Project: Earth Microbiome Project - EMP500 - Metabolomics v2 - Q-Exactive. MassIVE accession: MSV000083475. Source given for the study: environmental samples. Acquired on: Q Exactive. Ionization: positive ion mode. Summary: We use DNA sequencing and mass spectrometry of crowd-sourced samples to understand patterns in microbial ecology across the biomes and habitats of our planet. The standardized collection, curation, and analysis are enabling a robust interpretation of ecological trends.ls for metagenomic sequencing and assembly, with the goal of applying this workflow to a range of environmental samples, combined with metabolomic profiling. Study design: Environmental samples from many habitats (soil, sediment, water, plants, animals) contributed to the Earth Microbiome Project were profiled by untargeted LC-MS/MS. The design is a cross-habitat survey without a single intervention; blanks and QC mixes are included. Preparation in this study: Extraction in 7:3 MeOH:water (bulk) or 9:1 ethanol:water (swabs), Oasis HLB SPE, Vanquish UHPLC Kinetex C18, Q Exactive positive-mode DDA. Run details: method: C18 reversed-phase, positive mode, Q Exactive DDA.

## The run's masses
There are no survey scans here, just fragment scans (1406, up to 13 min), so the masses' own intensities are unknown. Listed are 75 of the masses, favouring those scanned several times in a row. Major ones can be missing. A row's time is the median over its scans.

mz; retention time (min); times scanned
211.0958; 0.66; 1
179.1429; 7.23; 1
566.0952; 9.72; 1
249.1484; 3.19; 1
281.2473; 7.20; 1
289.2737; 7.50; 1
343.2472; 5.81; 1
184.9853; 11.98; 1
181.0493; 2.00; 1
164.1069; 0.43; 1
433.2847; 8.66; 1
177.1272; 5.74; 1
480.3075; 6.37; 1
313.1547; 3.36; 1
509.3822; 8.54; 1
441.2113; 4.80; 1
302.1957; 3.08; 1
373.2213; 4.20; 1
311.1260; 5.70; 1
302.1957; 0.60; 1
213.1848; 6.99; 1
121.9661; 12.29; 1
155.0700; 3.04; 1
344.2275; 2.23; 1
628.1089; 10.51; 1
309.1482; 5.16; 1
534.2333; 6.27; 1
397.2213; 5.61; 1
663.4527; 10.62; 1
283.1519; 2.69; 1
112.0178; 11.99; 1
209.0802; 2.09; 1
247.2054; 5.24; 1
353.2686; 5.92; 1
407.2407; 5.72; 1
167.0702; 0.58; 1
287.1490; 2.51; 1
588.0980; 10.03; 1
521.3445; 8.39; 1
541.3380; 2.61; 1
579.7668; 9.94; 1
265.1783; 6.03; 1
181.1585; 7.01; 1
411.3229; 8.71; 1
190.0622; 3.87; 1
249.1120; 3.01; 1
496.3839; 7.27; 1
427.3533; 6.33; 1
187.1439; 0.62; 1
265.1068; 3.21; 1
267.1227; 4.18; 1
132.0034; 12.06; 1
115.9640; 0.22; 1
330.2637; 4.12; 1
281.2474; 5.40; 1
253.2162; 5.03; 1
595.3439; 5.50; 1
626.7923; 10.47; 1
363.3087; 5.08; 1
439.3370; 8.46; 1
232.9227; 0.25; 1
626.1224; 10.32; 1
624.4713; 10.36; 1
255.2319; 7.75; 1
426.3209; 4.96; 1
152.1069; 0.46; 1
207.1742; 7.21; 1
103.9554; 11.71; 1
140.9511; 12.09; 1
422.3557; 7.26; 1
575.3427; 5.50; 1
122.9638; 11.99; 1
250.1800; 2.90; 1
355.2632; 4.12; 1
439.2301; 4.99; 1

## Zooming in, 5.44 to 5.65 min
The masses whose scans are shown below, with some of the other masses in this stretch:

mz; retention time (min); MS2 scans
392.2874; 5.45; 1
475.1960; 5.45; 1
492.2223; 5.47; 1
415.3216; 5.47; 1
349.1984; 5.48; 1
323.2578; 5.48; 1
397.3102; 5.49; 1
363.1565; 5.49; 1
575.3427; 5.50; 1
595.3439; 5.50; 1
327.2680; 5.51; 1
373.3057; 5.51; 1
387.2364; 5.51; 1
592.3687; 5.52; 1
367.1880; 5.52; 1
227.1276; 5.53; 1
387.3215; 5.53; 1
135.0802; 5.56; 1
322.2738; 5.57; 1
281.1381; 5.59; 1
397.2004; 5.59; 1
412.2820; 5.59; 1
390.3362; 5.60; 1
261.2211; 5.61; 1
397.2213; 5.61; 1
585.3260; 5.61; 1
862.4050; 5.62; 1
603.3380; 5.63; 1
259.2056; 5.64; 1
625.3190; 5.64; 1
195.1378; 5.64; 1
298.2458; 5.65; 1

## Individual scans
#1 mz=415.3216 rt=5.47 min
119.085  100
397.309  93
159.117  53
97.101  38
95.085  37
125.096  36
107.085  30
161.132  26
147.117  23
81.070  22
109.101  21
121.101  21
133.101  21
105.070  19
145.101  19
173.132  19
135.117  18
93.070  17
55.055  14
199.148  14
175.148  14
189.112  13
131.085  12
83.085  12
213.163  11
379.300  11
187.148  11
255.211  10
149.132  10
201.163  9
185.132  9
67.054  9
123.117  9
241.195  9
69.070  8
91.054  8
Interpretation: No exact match. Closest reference: Muricholic acid, CC(CCC(=O)O)C1CCC2C3C(O)C(O)C4CC(O)CCC4(C)C3CCC12C ([M+H-2H2O]+ 373.2737), shifted by +42.0470 (+C3H6). (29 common, 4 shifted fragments) That gives C27H43O3+. The formula is firmer than the structure.
Peak formulas, by exact mass:
- 55.055 C4H7+
- 67.054 C5H7+
- 81.070 C6H9+
- 83.085 C6H11+
- 93.070 C7H9+
- 95.085 C7H11+
- 97.101 C7H13+
- 105.070 C8H9+
- 107.085 C8H11+
- 109.101 C8H13+
- 119.085 C9H11+
- 121.101 C9H13+
- 123.117 C9H15+
- 131.085 C10H11+
- 133.101 C10H13+
- 135.117 C10H15+
- 145.101 C11H13+
- 147.117 C11H15+
- 149.132 C11H17+
- 159.117 C12H15+
- 161.132 C12H17+
- 173.132 C13H17+
- 175.148 C13H19+
- 185.132 C14H17+
- 187.148 C14H19+
- 199.148 C15H19+
- 201.163 C15H21+
- 213.163 C16H21+
- 241.195 C18H25+
- 255.211 C19H27+
- 379.300 C27H39O+ (loss of 2 H2O)
- 397.309 C27H41O2+ (loss of H2O)

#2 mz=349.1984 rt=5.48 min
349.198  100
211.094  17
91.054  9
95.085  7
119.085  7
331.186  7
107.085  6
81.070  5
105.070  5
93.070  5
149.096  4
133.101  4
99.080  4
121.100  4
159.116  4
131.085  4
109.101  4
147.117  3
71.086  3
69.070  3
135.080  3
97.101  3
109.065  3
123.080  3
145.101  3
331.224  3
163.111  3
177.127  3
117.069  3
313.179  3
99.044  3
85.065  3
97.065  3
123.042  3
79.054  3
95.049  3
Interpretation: Ion C18H30NaO5+, likely [M+Na]+ of C18H30O5; structure open. A better scan would help confirm this.
Peak formulas, by exact mass:
- 69.070 C5H9+
- 71.086 C5H11+
- 79.054 C6H7+
- 81.070 C6H9+
- 85.065 C5H9O+
- 91.054 C7H7+
- 93.070 C7H9+
- 95.049 C6H7O+
- 95.085 C7H11+
- 97.065 C6H9O+
- 97.101 C7H13+
- 99.044 C5H7O2+
- 99.080 C6H11O+
- 105.070 C8H9+
- 107.085 C8H11+
- 109.065 C7H9O+
- 109.101 C8H13+
- 117.069 C9H9+
- 119.085 C9H11+
- 121.100 C9H13+
- 123.042 C5H8NaO2+
- 123.080 C8H11O+
- 131.085 C10H11+
- 133.101 C10H13+
- 135.080 C9H11O+
- 145.101 C11H13+
- 147.117 C11H15+
- 149.096 C10H13O+
- 159.116 C12H15+
- 163.111 C11H15O+
- 177.127 C12H17O+
- 211.094 C9H16NaO4+
- 349.198 precursor

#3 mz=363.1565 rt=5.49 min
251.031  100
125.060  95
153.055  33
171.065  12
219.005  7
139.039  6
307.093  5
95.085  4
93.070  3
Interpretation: Ion C16H28O7P+, likely [M+H]+ of C16H27O7P; structure open. Likely class: Organic phosphoric acids and derivatives.
Peak formulas, by exact mass:
- 95.085 C7H11+
- 125.060 C7H9O2+
- 139.039 C7H7O3+
- 153.055 C8H9O3+
- 171.065 C8H11O4+
- 219.005 C7H8O6P+
- 251.031 C8H12O7P+
- 307.093 C12H20O7P+ (loss of C4H8)

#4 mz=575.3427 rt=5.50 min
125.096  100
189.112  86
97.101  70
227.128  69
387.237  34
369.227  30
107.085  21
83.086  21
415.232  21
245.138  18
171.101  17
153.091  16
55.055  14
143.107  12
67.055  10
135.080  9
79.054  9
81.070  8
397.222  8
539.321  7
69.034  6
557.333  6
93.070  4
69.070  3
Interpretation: Tentative composition C29H51O11+.
Peak formulas, by exact mass:
- 55.055 C4H7+
- 67.055 C5H7+
- 69.034 C4H5O+
- 79.054 C6H7+
- 81.070 C6H9+
- 83.086 C6H11+
- 97.101 C7H13+
- 107.085 C8H11+
- 125.096 C8H13O+
- 135.080 C9H11O+
- 143.107 C8H15O2+
- 153.091 C9H13O2+
- 171.101 C9H15O3+
- 189.112 C9H17O4+
- 227.128 C12H19O4+
- 245.138 C12H21O5+
- 369.227 C20H33O6+
- 387.237 C20H35O7+
- 397.222 C21H33O7+
- 415.232 C21H35O8+
- 539.321 C29H47O9+ (loss of 2 H2O)
- 557.333 C29H49O10+ (loss of H2O)

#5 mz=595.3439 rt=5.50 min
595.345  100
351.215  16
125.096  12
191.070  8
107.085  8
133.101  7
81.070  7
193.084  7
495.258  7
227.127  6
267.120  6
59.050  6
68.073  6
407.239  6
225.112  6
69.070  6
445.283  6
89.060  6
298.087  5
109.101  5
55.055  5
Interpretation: Ion C30H52NaO10+, likely [M+Na]+ of C30H52O10; structure open. A better scan would help confirm this.
Peak formulas, by exact mass:
- 55.055 C4H7+
- 59.050 C3H7O+
- 69.070 C5H9+
- 81.070 C6H9+
- 89.060 C4H9O2+
- 107.085 C8H11+
- 109.101 C8H13+
- 125.096 C8H13O+
- 133.101 C10H13+
- 191.070 C11H11O3+
- 225.112 C12H17O4+
- 227.127 C12H19O4+
- 267.120 C12H20NaO5+
- 351.215 C18H32NaO5+
- 407.239 C21H36NaO6+
- 595.345 precursor

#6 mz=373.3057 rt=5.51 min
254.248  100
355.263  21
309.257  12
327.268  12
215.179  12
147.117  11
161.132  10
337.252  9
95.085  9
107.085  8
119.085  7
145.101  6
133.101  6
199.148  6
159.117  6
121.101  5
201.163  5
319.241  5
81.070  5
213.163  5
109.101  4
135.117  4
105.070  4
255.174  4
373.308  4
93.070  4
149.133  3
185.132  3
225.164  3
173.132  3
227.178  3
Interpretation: Ion formula C20H41N2O4+; adduct and structure open. Another ion of the same compound would help confirm this.
Peak formulas, by exact mass:
- 81.070 C6H9+
- 95.085 C7H11+
- 107.085 C8H11+
- 109.101 C8H13+
- 119.085 C9H11+
- 121.101 C9H13+
- 133.101 C10H13+
- 135.117 C10H15+
- 145.101 C11H13+
- 147.117 C11H15+
- 159.117 C12H15+
- 161.132 C12H17+
- 199.148 C15H19+
- 201.163 C15H21+
- 254.248 C16H32NO+
- 373.308 precursor

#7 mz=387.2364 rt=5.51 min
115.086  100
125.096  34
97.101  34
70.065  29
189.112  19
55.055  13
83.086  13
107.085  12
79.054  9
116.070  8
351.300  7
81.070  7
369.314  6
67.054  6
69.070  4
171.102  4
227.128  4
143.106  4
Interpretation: Fragments with one fitting formula: 125.096 C8H13O+, 116.070 C5H10NO2+, 115.086 C5H11N2O+, 107.085 C8H11+, 97.101 C7H13+, 83.086 C6H11+, 81.070 C6H9+, 79.054 C6H7+, 70.065 C4H8N+, 67.054 C5H7+. Possible markers: 70.065 (proline immonium).

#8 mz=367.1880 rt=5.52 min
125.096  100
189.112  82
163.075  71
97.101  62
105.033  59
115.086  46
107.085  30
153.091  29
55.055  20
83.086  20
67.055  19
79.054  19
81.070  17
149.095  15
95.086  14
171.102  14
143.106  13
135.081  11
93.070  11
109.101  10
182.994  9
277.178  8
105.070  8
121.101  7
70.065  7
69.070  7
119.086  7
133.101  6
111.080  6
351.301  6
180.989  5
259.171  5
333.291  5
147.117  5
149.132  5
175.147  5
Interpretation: Ion C16H32O7P+, likely [M+H]+ of C16H31O7P; structure open. A better scan would help confirm this.
Peak formulas, by exact mass:
- 55.055 C4H7+
- 67.055 C5H7+
- 69.070 C5H9+
- 79.054 C6H7+
- 81.070 C6H9+
- 83.086 C6H11+
- 93.070 C7H9+
- 95.086 C7H11+
- 97.101 C7H13+
- 105.033 C7H5O+
- 105.070 C8H9+
- 107.085 C8H11+
- 109.101 C8H13+
- 111.080 C7H11O+
- 119.086 C9H11+
- 121.101 C9H13+
- 125.096 C8H13O+
- 133.101 C10H13+
- 135.081 C9H11O+
- 143.106 C8H15O2+
- 147.117 C11H15+
- 149.095 C10H13O+
- 149.132 C11H17+
- 153.091 C9H13O2+
- 163.075 C10H11O2+
- 171.102 C9H15O3+
- 180.989 C4H6O6P+
- 189.112 C9H17O4+

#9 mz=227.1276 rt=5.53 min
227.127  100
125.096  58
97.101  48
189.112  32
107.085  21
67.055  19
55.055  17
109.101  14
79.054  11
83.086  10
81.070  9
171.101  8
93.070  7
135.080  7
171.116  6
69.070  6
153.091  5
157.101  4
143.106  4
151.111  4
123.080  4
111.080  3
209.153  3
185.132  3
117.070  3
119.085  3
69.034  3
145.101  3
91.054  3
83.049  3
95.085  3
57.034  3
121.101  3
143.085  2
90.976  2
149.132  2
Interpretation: Ion formula C12H19O4+; adduct and structure open.
Peak formulas, by exact mass:
- 55.055 C4H7+
- 57.034 C3H5O+
- 67.055 C5H7+
- 69.034 C4H5O+
- 69.070 C5H9+
- 79.054 C6H7+
- 81.070 C6H9+
- 83.049 C5H7O+
- 83.086 C6H11+
- 91.054 C7H7+
- 93.070 C7H9+
- 95.085 C7H11+
- 97.101 C7H13+
- 107.085 C8H11+
- 109.101 C8H13+
- 111.080 C7H11O+
- 117.070 C9H9+
- 119.085 C9H11+
- 121.101 C9H13+
- 123.080 C8H11O+
- 125.096 C8H13O+
- 135.080 C9H11O+ (loss of C3H8O3)
- 143.085 C11H11+
- 143.106 C8H15O2+ (loss of C4H4O2)
- 145.101 C11H13+
- 151.111 C10H15O+ (loss of C2H4O3)
- 153.091 C9H13O2+ (loss of C3H6O2)
- 171.101 C9H15O3+ (loss of C3H4O)
- 189.112 C9H17O4+ (loss of C3H2)
- 227.127 precursor

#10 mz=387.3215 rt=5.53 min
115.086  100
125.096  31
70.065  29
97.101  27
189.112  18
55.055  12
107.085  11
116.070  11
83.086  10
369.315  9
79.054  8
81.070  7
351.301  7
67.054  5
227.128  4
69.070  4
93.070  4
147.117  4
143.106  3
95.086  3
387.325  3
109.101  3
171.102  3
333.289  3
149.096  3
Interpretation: Ion formula C21H43N2O4+; adduct and structure open. Likely class: Carboxylic acids and derivatives.
Peak formulas, by exact mass:
- 55.055 C4H7+
- 67.054 C5H7+
- 69.070 C5H9+
- 70.065 C4H8N+
- 79.054 C6H7+
- 81.070 C6H9+
- 83.086 C6H11+
- 97.101 C7H13+
- 107.085 C8H11+
- 115.086 C5H11N2O+
- 116.070 C5H10NO2+
- 125.096 C8H13O+
- 189.112 C9H17O4+
- 351.301 C21H39N2O2+ (loss of 2 H2O)
- 387.325 precursor

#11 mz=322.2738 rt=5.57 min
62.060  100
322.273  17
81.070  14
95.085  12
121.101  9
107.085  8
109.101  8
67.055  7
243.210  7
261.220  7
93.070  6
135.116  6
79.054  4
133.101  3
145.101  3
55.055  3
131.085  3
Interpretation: Tentatively the lipid NAE 18:3 (C20H35NO2, [M+H]+).
Peak formulas, by exact mass:
- 62.060 C2H8NO+
- 67.055 C5H7+
- 79.054 C6H7+
- 81.070 C6H9+
- 93.070 C7H9+
- 95.085 C7H11+
- 107.085 C8H11+
- 109.101 C8H13+
- 121.101 C9H13+
- 135.116 C10H15+
- 243.210 C18H27+
- 261.220 C18H29O+ (loss of C2H7NO)
- 322.273 precursor

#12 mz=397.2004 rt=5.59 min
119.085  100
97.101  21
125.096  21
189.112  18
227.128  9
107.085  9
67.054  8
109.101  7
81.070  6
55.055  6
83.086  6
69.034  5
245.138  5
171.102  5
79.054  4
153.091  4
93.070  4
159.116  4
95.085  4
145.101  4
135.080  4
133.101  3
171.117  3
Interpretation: Ion formula C24H29O5+; adduct and structure open. A better scan would help confirm this.
Peak formulas, by exact mass:
- 55.055 C4H7+
- 67.054 C5H7+
- 69.034 C4H5O+
- 79.054 C6H7+
- 81.070 C6H9+
- 83.086 C6H11+
- 93.070 C7H9+
- 97.101 C7H13+
- 107.085 C8H11+
- 109.101 C8H13+
- 119.085 C9H11+
- 125.096 C8H13O+
- 153.091 C9H13O2+
- 159.116 C12H15+
- 171.102 C9H15O3+
- 189.112 C9H17O4+
- 227.128 C12H19O4+
- 245.138 C12H21O5+
Ranked candidates for C24H30O6 [M+H-H2O]+:
- Dimethyldibenzylidene sorbitol, Cc1ccc(C2OC3COC(c4ccc(C)c(C)c4)OC3C(C(O)CO)O2)cc1C (0.17)
- Cc1ccc(C)c(C2OC3COC(c4cc(C)ccc4C)OC3C(C(O)CO)O2)c1 (0.06)
- not listed (0.77)

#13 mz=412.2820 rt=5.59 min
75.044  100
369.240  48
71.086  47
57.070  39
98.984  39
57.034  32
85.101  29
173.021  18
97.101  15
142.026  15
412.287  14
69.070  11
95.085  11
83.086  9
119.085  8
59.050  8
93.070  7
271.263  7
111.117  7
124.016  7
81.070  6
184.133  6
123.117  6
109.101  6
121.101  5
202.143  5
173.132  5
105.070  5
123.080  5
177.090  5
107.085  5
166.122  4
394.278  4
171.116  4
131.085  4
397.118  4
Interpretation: Likely the lipid LPE O-14:0 (C19H42NO6P, [M+H]+).
Peak formulas, by exact mass:
- 57.034 C3H5O+
- 57.070 C4H9+
- 59.050 C3H7O+
- 69.070 C5H9+
- 71.086 C5H11+
- 75.044 C3H7O2+
- 81.070 C6H9+
- 83.086 C6H11+
- 85.101 C6H13+
- 93.070 C7H9+
- 95.085 C7H11+
- 97.101 C7H13+
- 98.984 H4O4P+
- 105.070 C8H9+
- 107.085 C8H11+
- 109.101 C8H13+
- 111.117 C8H15+
- 119.085 C9H11+
- 121.101 C9H13+
- 123.080 C8H11O+
- 123.117 C9H15+
- 124.016 C2H7NO3P+
- 131.085 C10H11+
- 142.026 C2H9NO4P+
- 166.122 C10H16NO+
- 171.116 C13H15+
- 173.021 C3H10O6P+
- 173.132 C13H17+
- 184.133 C10H18NO2+
- 202.143 C10H20NO3+
- 271.263 C17H35O2+
- 369.240 C17H38O6P+ (loss of C2H5N)

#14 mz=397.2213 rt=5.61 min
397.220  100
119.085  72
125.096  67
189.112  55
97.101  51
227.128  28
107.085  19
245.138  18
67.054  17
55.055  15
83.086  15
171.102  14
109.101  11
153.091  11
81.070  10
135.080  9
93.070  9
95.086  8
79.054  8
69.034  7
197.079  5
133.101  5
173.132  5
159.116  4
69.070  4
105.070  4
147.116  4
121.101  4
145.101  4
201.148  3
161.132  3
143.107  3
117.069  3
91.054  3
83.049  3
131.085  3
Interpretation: Tentative composition C21H33O7+. Another ion of the same compound would help confirm this.
Peak formulas, by exact mass:
- 55.055 C4H7+
- 67.054 C5H7+
- 69.034 C4H5O+
- 69.070 C5H9+
- 79.054 C6H7+
- 81.070 C6H9+
- 83.049 C5H7O+
- 83.086 C6H11+
- 91.054 C7H7+
- 93.070 C7H9+
- 95.086 C7H11+
- 97.101 C7H13+
- 105.070 C8H9+
- 107.085 C8H11+
- 109.101 C8H13+
- 117.069 C9H9+
- 119.085 C9H11+
- 121.101 C9H13+
- 125.096 C8H13O+
- 131.085 C10H11+
- 133.101 C10H13+
- 135.080 C9H11O+
- 143.107 C8H15O2+
- 145.101 C11H13+
- 147.116 C11H15+
- 153.091 C9H13O2+
- 159.116 C12H15+
- 161.132 C12H17+
- 171.102 C9H15O3+
- 173.132 C13H17+
- 189.112 C9H17O4+
- 201.148 C11H21O3+
- 227.128 C12H19O4+
- 245.138 C12H21O5+
- 397.220 precursor

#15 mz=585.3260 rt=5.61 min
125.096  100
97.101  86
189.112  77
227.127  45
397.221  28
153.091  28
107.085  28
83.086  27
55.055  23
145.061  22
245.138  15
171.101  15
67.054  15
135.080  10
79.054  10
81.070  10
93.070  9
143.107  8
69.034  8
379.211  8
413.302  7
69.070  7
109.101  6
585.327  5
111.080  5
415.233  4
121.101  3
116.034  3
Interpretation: Tentative composition C30H49O11+.
Peak formulas, by exact mass:
- 55.055 C4H7+
- 67.054 C5H7+
- 69.034 C4H5O+
- 69.070 C5H9+
- 79.054 C6H7+
- 81.070 C6H9+
- 83.086 C6H11+
- 93.070 C7H9+
- 97.101 C7H13+
- 107.085 C8H11+
- 109.101 C8H13+
- 111.080 C7H11O+
- 125.096 C8H13O+
- 135.080 C9H11O+
- 143.107 C8H15O2+
- 153.091 C9H13O2+
- 171.101 C9H15O3+
- 189.112 C9H17O4+
- 227.127 C12H19O4+
- 245.138 C12H21O5+
- 379.211 C21H31O6+
- 397.221 C21H33O7+
- 415.233 C21H35O8+
- 585.327 precursor

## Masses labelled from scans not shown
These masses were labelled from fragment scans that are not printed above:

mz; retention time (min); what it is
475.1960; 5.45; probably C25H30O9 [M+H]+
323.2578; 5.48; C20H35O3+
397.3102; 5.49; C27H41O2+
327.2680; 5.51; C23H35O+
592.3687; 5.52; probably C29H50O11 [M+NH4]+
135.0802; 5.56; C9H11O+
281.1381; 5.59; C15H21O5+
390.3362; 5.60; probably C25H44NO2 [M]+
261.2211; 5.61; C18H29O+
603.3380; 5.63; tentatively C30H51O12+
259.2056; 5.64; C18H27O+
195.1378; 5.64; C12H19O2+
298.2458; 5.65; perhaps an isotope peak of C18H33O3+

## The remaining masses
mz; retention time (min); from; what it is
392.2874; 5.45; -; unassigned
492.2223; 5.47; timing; probably [M+NH4]+ of the molecule that gives 475.1960 (C25H30O9)
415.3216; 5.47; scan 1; C27H43O3+
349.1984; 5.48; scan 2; probably C18H30O5 [M+Na]+
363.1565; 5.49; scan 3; probably C16H27O7P [M+H]+
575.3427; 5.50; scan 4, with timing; probably [M+H]+ of the molecule that gives 592.3687 (C29H50O11)
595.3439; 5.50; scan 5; probably C30H52O10 [M+Na]+
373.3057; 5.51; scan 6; probably C20H41N2O4+
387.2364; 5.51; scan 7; unassigned
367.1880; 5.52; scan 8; probably C16H31O7P [M+H]+
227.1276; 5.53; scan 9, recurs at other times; C12H19O4+ (perhaps background, or a peak's tail)
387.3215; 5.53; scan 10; C21H43N2O4+
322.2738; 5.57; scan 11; tentatively NAE 18:3, C20H35NO2 [M+H]+
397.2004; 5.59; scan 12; probably C24H29O5+
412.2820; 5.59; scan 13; likely LPE O-14:0, C19H42NO6P [M+H]+
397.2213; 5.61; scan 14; tentatively C21H33O7+
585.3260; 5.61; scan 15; tentatively C30H49O11+
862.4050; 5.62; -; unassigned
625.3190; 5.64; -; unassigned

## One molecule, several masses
- At 5.45 min, 2 masses probably come from one molecule, C25H30O9: 475.1960 [M+H]+ and 492.2223 [M+NH4]+.
- At 5.52 min, 2 masses probably come from one molecule, C29H50O11: 592.3687 [M+NH4]+ and 575.3427 [M+H]+.